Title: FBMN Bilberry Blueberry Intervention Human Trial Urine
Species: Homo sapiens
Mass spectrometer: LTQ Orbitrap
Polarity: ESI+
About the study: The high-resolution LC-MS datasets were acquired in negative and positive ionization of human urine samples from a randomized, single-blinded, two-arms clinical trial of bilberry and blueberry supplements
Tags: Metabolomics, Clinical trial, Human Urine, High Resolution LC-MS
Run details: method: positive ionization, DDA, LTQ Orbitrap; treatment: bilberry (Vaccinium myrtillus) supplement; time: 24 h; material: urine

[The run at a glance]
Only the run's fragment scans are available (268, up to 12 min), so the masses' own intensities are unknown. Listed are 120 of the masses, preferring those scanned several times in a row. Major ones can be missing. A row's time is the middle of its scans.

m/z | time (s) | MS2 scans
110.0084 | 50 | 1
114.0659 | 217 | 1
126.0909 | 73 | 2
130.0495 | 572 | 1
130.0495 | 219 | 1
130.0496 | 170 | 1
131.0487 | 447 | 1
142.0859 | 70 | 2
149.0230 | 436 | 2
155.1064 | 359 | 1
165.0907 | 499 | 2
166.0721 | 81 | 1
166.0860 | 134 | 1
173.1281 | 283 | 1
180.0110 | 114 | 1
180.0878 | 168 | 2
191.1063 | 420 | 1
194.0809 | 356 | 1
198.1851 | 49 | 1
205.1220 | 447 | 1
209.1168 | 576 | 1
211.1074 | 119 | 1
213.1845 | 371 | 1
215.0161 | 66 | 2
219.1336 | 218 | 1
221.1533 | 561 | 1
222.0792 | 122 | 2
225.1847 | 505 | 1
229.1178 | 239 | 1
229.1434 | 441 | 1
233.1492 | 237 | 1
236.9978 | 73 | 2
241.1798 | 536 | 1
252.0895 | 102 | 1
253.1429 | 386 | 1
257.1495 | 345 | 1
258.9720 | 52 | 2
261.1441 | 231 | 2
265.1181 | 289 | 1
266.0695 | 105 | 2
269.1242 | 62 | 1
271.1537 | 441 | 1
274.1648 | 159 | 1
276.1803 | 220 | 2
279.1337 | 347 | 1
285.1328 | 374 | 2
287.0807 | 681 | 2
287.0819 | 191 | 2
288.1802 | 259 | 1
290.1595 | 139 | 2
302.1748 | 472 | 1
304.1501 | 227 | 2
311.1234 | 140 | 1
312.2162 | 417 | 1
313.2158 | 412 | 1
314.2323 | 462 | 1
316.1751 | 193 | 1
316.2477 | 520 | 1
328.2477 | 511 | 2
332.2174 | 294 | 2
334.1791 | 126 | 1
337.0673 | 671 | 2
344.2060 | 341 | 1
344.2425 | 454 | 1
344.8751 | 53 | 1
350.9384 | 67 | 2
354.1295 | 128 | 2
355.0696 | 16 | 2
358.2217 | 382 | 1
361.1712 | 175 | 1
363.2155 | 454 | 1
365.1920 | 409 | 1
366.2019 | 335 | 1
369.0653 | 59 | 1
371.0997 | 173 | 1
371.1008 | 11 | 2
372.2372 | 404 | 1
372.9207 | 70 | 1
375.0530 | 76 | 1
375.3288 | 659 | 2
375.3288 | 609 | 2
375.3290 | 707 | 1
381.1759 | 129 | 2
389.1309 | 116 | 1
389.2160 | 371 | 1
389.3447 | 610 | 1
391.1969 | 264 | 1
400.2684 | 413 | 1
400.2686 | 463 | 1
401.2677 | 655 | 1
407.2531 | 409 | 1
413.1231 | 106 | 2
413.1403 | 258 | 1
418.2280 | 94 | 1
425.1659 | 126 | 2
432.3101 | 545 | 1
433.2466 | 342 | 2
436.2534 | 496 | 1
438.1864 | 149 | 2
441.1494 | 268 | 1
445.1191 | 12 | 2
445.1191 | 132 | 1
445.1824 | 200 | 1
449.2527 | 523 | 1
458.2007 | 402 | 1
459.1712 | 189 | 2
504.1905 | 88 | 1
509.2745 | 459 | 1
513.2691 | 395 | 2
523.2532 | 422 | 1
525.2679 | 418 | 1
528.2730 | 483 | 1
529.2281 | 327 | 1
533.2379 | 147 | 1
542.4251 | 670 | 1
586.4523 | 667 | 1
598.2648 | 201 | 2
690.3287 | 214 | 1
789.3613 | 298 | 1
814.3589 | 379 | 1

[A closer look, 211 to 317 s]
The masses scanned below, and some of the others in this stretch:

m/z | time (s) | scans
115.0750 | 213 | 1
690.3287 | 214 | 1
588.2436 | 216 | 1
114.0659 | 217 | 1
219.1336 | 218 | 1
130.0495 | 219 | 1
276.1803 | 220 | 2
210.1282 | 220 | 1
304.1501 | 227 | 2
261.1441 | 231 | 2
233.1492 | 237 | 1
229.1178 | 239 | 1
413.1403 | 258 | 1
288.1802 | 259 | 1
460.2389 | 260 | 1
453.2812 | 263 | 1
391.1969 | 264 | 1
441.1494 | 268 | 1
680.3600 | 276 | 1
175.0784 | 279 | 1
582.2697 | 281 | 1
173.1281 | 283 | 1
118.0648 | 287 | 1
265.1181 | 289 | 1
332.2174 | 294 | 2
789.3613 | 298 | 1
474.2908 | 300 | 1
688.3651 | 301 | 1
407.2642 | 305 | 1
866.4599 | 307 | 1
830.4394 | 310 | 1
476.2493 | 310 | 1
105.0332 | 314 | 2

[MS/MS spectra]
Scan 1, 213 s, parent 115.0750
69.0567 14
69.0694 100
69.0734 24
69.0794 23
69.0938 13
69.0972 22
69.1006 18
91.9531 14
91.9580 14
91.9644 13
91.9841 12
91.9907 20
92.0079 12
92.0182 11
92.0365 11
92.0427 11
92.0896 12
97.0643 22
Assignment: Tentative composition C6H11O2+. Some main peaks are unassigned, so the spectrum may be mixed.

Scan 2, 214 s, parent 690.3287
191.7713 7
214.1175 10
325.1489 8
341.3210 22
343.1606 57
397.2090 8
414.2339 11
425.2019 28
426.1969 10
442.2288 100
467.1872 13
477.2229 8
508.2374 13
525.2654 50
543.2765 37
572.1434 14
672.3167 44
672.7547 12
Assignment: C37H45FN5O7+ fits the precursor's mass; [M+H]+ of C37H44FN5O7. Structure not assigned.
Annotated peaks: 672.3167: C37H43FN5O6+; 543.2765: C32H36FN4O3+; 477.2229: C33H30FO2+; 467.1872: C28H24FN4O2+; 397.2090: C15H30FN4O7+; 325.1489: C14H21N4O5+; 214.1175: C9H16N3O3+

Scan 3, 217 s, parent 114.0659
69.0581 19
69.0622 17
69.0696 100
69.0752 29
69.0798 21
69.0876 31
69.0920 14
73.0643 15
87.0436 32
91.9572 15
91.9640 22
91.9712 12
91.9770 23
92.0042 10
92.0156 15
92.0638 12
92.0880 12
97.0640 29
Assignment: Composition C4H8N3O+; not identified further. This scan alone may not settle the call. Some main peaks are unassigned, so the spectrum may be mixed.

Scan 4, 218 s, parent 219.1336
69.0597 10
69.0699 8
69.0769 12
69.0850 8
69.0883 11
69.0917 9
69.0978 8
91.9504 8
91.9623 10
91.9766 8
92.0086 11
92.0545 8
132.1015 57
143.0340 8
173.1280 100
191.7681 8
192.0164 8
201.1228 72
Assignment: Likely formula C9H18N2O4 ([M+H]+, ion C9H19N2O4+). Class: Carboxylic acids and derivatives.
Annotated peaks: 201.1228: C9H17N2O3+; 173.1280: C8H17N2O2+; 132.1015: C6H14NO2+; 69.0699: C5H9+
Possible structures for C9H18N2O4 [M+H]+ (probability): Serylleucine, CC(C)CC(NC(=O)C(N)CO)C(=O)O 0.15; CC(C)CC(NC(=O)C(O)CN)C(=O)O 0.05; other 0.80

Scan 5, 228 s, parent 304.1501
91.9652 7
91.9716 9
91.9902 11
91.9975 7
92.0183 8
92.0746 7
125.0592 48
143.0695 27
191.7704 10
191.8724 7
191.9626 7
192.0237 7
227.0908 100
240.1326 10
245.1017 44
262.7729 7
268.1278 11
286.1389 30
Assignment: Tentative composition C12H22N3O6+.
Annotated peaks: 286.1389: C12H20N3O5+; 268.1278: C12H18N3O4+; 245.1017: C11H17O6+; 227.0908: C11H15O5+; 192.0237: C4H6N3O6+; 143.0695: C7H11O3+; 125.0592: C7H9O2+; 91.9975: CH2NO4+

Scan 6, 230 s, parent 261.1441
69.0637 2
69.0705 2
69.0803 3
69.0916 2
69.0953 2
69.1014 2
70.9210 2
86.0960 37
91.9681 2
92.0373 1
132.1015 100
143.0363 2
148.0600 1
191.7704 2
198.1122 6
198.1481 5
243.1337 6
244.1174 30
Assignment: Tentatively 2-[[(4S)-4-amino-4-carboxybutanoyl]amino]hexanoic acid, CCCCC(NC(=O)CCC(N)C(=O)O)C(=O)O or a related isomer (C11H20N2O5, [M+H]+). Class: Carboxylic acids and derivatives.
Annotated peaks: 244.1174: C11H18NO5+; 243.1337: C11H19N2O4+; 198.1122: C10H16NO3+; 132.1015: C6H14NO2+; 86.0960: C5H12N+

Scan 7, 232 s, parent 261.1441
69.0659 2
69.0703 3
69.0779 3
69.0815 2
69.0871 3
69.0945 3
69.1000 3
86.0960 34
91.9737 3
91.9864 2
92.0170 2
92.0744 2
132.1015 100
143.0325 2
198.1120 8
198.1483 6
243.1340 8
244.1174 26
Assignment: Tentatively 2-[[(4S)-4-amino-4-carboxybutanoyl]amino]hexanoic acid, CCCCC(NC(=O)CCC(N)C(=O)O)C(=O)O or a related isomer (C11H20N2O5, [M+H]+). Class: Carboxylic acids and derivatives.
Annotated peaks: 244.1174: C11H18NO5+; 243.1340: C11H19N2O4+; 198.1120: C10H16NO3+; 132.1015: C6H14NO2+; 86.0960: C5H12N+

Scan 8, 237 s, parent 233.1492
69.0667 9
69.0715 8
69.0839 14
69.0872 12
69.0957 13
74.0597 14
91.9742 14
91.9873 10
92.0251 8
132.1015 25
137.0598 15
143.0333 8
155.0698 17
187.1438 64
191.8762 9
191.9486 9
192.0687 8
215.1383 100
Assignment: Composition C10H21N2O4+; not identified further.
Annotated peaks: 215.1383: C10H19N2O3+; 187.1438: C9H19N2O2+; 155.0698: C8H11O3+; 137.0598: C8H9O2+; 132.1015: C6H14NO2+; 74.0597: C3H8NO+
Possible structures for C10H20N2O4 [M+H]+ (probability): Threonylleucine, CC(C)CC(NC(=O)C(N)C(C)O)C(=O)O 0.04; 2-[(3-amino-2-hydroxybutanoyl)amino]-4-methylpentanoic acid, CC(C)CC(NC(=O)C(O)C(C)N)C(=O)O 0.03; Thr-Ile, CCC(C)C(NC(=O)C(N)C(C)O)C(=O)O 0.03; other 0.90

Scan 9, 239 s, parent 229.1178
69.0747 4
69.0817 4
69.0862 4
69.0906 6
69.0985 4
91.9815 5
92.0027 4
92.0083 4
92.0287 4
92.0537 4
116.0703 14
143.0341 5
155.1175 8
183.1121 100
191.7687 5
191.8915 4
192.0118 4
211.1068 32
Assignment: Likely formula C10H16N2O4 ([M+H]+, ion C10H17N2O4+).
Annotated peaks: 211.1068: C10H15N2O3+; 183.1121: C9H15N2O2+; 155.1175: C8H15N2O+; 143.0341: C6H7O4+; 116.0703: C5H10NO2+

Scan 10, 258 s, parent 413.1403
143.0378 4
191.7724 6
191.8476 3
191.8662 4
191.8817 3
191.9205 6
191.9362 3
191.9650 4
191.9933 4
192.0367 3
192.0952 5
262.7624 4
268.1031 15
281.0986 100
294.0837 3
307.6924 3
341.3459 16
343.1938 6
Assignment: [M+H]+ of C15H20N6O8, probably N6-Threonylcarbamoyladenosine, CC(O)C(NC(=O)Nc1ncnc2c1ncn2C1OC(CO)C(O)C1O)C(=O)O.
Annotated peaks: 281.0986: C10H13N6O4+ (piece *n1cnc2c(NC(=O)NC(C(=O)O)C(C)O)ncnc21); 268.1031: C10H14N5O4+ (piece *Nc1ncnc2c1ncn2C1OC(CO)C(O)C1O)
Possible structures for C15H20N6O8 [M+H]+ (probability): N6-Threonylcarbamoyladenosine, CC(O)C(NC(=O)Nc1ncnc2c1ncn2C1OC(CO)C(O)C1O)C(=O)O 0.77; other 0.23

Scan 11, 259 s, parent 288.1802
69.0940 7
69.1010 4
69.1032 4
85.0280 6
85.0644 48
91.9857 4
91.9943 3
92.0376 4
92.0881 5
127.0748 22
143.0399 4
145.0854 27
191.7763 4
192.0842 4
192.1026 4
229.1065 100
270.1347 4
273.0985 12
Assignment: Composition C14H26NO5+; not identified further. Class: Fatty Acyls.
Annotated peaks: 229.1065: C11H17O5+; 145.0854: C7H13O3+; 127.0748: C7H11O2+; 85.0644: C5H9O+; 85.0280: C4H5O2+

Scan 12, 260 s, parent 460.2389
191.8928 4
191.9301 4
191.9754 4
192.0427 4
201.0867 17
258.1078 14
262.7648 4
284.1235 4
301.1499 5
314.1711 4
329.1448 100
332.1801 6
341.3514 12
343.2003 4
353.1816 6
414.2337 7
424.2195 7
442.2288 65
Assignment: Precursor loses H2O to 442.2288. No formula scored well. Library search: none.

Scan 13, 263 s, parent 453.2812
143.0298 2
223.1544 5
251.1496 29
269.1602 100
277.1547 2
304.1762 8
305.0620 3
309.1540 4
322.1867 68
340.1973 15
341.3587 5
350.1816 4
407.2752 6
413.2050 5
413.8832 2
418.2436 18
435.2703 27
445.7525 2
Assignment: Likely formula C21H36N6O5 ([M+H]+, ion C21H37N6O5+). Class: Polypeptides.
Annotated peaks: 435.2703: C21H35N6O4+; 418.2436: C21H32N5O4+; 407.2752: C20H35N6O3+; 350.1816: C16H24N5O4+; 340.1973: C15H26N5O4+; 322.1867: C15H24N5O3+; 304.1762: C15H22N5O2+; 269.1602: C12H21N4O3+; 251.1496: C12H19N4O2+

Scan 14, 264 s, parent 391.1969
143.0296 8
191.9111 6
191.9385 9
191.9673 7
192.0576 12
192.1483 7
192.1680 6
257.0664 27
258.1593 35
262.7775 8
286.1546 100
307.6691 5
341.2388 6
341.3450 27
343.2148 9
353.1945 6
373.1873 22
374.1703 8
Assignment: Tentative composition C19H27N4O5+.
Annotated peaks: 374.1703: C19H24N3O5+; 373.1873: C19H25N4O4+; 286.1546: C16H20N3O2+; 258.1593: C15H20N3O+; 192.1483: C11H18N3+

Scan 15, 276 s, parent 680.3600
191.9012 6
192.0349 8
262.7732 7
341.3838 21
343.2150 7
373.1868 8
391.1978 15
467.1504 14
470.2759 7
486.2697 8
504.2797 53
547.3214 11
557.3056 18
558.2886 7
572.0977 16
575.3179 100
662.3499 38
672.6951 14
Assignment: Precursor loses H2O to 662.3499. No formula scored well. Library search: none.

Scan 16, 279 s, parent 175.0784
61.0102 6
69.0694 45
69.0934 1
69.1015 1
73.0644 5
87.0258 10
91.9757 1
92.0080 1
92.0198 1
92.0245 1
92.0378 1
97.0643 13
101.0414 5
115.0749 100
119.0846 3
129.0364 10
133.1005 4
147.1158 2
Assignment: Composition C8H15O2S+; not identified further.
Annotated peaks: 129.0364: C6H9OS+; 115.0749: C6H11O2+; 101.0414: C5H9S+; 97.0643: C6H9O+; 87.0258: C4H7S+; 73.0644: C4H9O+; 69.0694: C5H9+; 61.0102: C2H5S+

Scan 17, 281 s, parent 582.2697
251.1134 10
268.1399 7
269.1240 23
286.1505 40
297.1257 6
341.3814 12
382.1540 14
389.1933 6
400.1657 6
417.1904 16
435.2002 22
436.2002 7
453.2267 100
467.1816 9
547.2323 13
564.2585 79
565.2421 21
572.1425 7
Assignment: Tentative composition C25H40N7O7S+.
Annotated peaks: 565.2421: C25H37N6O7S+; 564.2585: C25H38N7O6S+; 547.2323: C25H35N6O6S+; 453.2267: C20H33N6O4S+; 436.2002: C20H30N5O4S+; 389.1933: C18H25N6O4+; 382.1540: C16H24N5O4S+; 286.1505: C11H20N5O4+; 269.1240: C11H17N4O4+; 268.1399: C11H18N5O3+; 251.1134: C11H15N4O3+

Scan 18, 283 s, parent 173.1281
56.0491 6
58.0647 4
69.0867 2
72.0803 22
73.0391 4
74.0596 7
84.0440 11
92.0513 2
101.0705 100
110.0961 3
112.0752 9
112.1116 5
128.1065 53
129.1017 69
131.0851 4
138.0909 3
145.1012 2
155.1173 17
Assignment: Composition C8H17N2O2+; not identified further.
Annotated peaks: 155.1173: C8H15N2O+; 129.1017: C6H13N2O+; 128.1065: C7H14NO+; 112.1116: C7H14N+; 112.0752: C6H10NO+; 101.0705: C4H9N2O+; 84.0440: C4H6NO+; 74.0596: C3H8NO+; 73.0391: C2H5N2O+; 72.0803: C4H10N+; 56.0491: C3H6N+

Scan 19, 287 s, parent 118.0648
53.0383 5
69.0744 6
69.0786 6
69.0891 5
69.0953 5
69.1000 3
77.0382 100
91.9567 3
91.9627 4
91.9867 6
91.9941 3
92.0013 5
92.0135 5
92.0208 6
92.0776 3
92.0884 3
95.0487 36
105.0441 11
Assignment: Tentative composition C8H8N+.
Annotated peaks: 77.0382: C6H5+; 53.0383: C4H5+

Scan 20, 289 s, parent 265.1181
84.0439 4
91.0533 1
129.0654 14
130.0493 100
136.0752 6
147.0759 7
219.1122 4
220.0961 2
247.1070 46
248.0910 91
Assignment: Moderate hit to Phenylacetylglutamine, NC(=O)CCC(NC(=O)Cc1ccccc1)C(=O)O; C13H16N2O4 as [M+H]+. The formula is firmer than the structure. Compound class: Organic acids and derivatives > Carboxylic acids and derivatives.
Annotated peaks: 248.0910: C13H14NO4+; 247.1070: C13H15N2O3+; 147.0759: C5H11N2O3+; 136.0752: C8H10NO+; 130.0493: C5H8NO3+; 129.0654: C5H9N2O2+; 91.0533: C7H7+; 84.0439: C4H6NO+

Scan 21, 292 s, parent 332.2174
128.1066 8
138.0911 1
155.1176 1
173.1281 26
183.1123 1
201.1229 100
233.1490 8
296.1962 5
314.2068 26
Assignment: Likely formula C15H29N3O5 ([M+H]+, ion C15H30N3O5+).
Annotated peaks: 314.2068: C15H28N3O4+; 296.1962: C15H26N3O3+; 233.1490: C10H21N2O4+; 201.1229: C9H17N2O3+; 173.1281: C8H17N2O2+; 128.1066: C7H14NO+
Possible structures for C15H29N3O5 [M+H]+ (probability): Val-Thr-Leu, CC(C)CC(NC(=O)C(NC(=O)C(N)C(C)C)C(C)O)C(=O)O 0.20; Thr-Val-Leu, CC(C)CC(NC(=O)C(NC(=O)C(N)C(C)O)C(C)C)C(=O)O 0.05; Val-Thr-Ile, CCC(C)C(NC(=O)C(NC(=O)C(N)C(C)C)C(C)O)C(=O)O 0.04; Ser-Ile-Leu, CCC(C)C(NC(=O)C(N)CO)C(=O)NC(CC(C)C)C(=O)O 0.04; Ser-Leu-Leu, CC(C)CC(NC(=O)C(CC(C)C)NC(=O)C(N)CO)C(=O)O 0.03; other 0.64

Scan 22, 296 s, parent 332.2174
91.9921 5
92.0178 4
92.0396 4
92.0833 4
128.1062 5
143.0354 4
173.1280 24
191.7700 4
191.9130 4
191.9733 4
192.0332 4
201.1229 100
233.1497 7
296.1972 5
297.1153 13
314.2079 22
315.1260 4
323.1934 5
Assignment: Likely formula C15H29N3O5 ([M+H]+, ion C15H30N3O5+).
Annotated peaks: 296.1972: C15H26N3O3+; 233.1497: C10H21N2O4+; 201.1229: C9H17N2O3+; 173.1280: C8H17N2O2+; 128.1062: C7H14NO+
Possible structures for C15H29N3O5 [M+H]+ (probability): Thr-Val-Leu, CC(C)CC(NC(=O)C(NC(=O)C(N)C(C)O)C(C)C)C(=O)O 0.15; Ser-Leu-Leu, CC(C)CC(NC(=O)C(CC(C)C)NC(=O)C(N)CO)C(=O)O 0.12; Ser-Ile-Ile, CCC(C)C(NC(=O)C(NC(=O)C(N)CO)C(C)CC)C(=O)O 0.09; Ser-Ile-Leu, CCC(C)C(NC(=O)C(N)CO)C(=O)NC(CC(C)C)C(=O)O 0.08; Ser-Leu-Ile, CCC(C)C(NC(=O)C(CC(C)C)NC(=O)C(N)CO)C(=O)O 0.04; other 0.52

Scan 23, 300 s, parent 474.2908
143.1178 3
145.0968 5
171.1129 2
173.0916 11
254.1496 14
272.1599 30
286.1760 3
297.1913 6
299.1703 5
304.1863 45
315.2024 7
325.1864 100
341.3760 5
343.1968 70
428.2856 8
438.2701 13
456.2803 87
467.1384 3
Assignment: Likely formula C21H39N5O7 ([M+H]+, ion C21H40N5O7+).
Annotated peaks: 456.2803: C21H38N5O6+; 438.2701: C21H36N5O5+; 428.2856: C20H38N5O5+; 343.1968: C15H27N4O5+; 325.1864: C15H25N4O4+; 315.2024: C14H27N4O4+; 304.1863: C13H26N3O5+; 299.1703: C13H23N4O4+; 297.1913: C14H25N4O3+; 272.1599: C12H22N3O4+; 254.1496: C12H20N3O3+; 173.0916: C7H13N2O3+; 145.0968: C6H13N2O2+

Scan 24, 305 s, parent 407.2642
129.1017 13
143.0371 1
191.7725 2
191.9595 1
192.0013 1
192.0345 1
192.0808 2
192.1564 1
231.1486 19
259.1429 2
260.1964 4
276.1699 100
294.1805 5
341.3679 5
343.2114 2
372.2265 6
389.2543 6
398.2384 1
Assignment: Likely formula C21H34N4O4 ([M+H]+, ion C21H35N4O4+).
Annotated peaks: 389.2543: C21H33N4O3+; 372.2265: C21H30N3O3+; 294.1805: C15H24N3O3+; 276.1699: C15H22N3O2+; 231.1486: C14H19N2O+; 129.1017: C6H13N2O+

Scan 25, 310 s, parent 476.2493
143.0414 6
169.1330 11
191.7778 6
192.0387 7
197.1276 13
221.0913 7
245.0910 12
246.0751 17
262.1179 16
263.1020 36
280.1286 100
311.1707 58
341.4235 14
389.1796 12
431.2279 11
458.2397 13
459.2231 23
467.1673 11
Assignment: Likely Pro-Val-Asn-Phe, CC(C)C(NC(=O)C1CCCN1)C(=O)NC(CC(N)=O)C(=O)NC(Cc1ccccc1)C(=O)O or a close isomer (C23H33N5O6, [M+H]+). Class: Polypeptides.
Annotated peaks: 459.2231: C23H31N4O6+; 458.2397: C23H32N5O5+; 431.2279: C22H31N4O5+; 389.1796: C19H25N4O5+; 311.1707: C14H23N4O4+; 280.1286: C13H18N3O4+; 263.1020: C13H15N2O4+; 262.1179: C13H16N3O3+; 246.0751: C13H12NO4+; 245.0910: C13H13N2O3+; 221.0913: C11H13N2O3+; 197.1276: C10H17N2O2+; 169.1330: C9H17N2O+

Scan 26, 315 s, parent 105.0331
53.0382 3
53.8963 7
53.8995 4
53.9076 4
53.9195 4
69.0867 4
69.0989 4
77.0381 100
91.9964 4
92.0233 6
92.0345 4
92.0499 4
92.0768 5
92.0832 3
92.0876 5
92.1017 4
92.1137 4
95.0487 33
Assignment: Composition C7H5O+; not identified further. This scan alone may not settle the call.
Annotated peaks: 77.0381: C6H5+

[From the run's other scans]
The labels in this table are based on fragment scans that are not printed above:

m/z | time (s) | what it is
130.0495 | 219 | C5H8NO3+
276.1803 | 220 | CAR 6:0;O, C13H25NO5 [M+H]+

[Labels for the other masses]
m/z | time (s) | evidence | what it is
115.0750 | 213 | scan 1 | tentatively C6H11O2+ (the spectrum may be mixed)
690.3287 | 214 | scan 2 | probably C37H44FN5O7 [M+H]+
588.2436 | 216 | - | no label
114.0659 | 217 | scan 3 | probably C4H8N3O+ (the spectrum may be mixed)
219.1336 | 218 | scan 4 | probably C9H18N2O4 [M+H]+
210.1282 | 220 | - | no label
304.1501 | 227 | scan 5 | tentatively C12H22N3O6+
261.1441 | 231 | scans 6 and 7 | tentatively 2-[[(4S)-4-amino-4-carboxybutanoyl]amino]hexanoic acid or an isomer, C11H20N2O5 [M+H]+
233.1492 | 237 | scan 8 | C10H21N2O4+
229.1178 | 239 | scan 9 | probably C10H16N2O4 [M+H]+
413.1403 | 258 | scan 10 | likely N6-Threonylcarbamoyladenosine, C15H20N6O8 [M+H]+
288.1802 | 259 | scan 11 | C14H26NO5+
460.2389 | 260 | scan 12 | no label
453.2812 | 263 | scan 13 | probably C21H36N6O5 [M+H]+
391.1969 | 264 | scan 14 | tentatively C19H27N4O5+
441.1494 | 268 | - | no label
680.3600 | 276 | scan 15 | no label
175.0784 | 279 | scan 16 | C8H15O2S+
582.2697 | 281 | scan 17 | tentatively C25H40N7O7S+
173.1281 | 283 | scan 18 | C8H17N2O2+
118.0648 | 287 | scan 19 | tentatively C8H8N+
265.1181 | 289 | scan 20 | tentatively Phenylacetylglutamine or an isomer, C13H16N2O4 [M+H]+
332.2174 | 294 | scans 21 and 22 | probably C15H29N3O5 [M+H]+
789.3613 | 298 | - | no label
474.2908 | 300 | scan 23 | probably C21H39N5O7 [M+H]+
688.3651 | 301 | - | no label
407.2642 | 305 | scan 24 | probably C21H34N4O4 [M+H]+
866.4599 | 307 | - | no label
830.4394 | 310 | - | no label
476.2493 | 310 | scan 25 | likely Pro-Val-Asn-Phe or an isomer, C23H33N5O6 [M+H]+
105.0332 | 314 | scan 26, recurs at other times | probably C7H5O+ (perhaps background, or a peak's tail)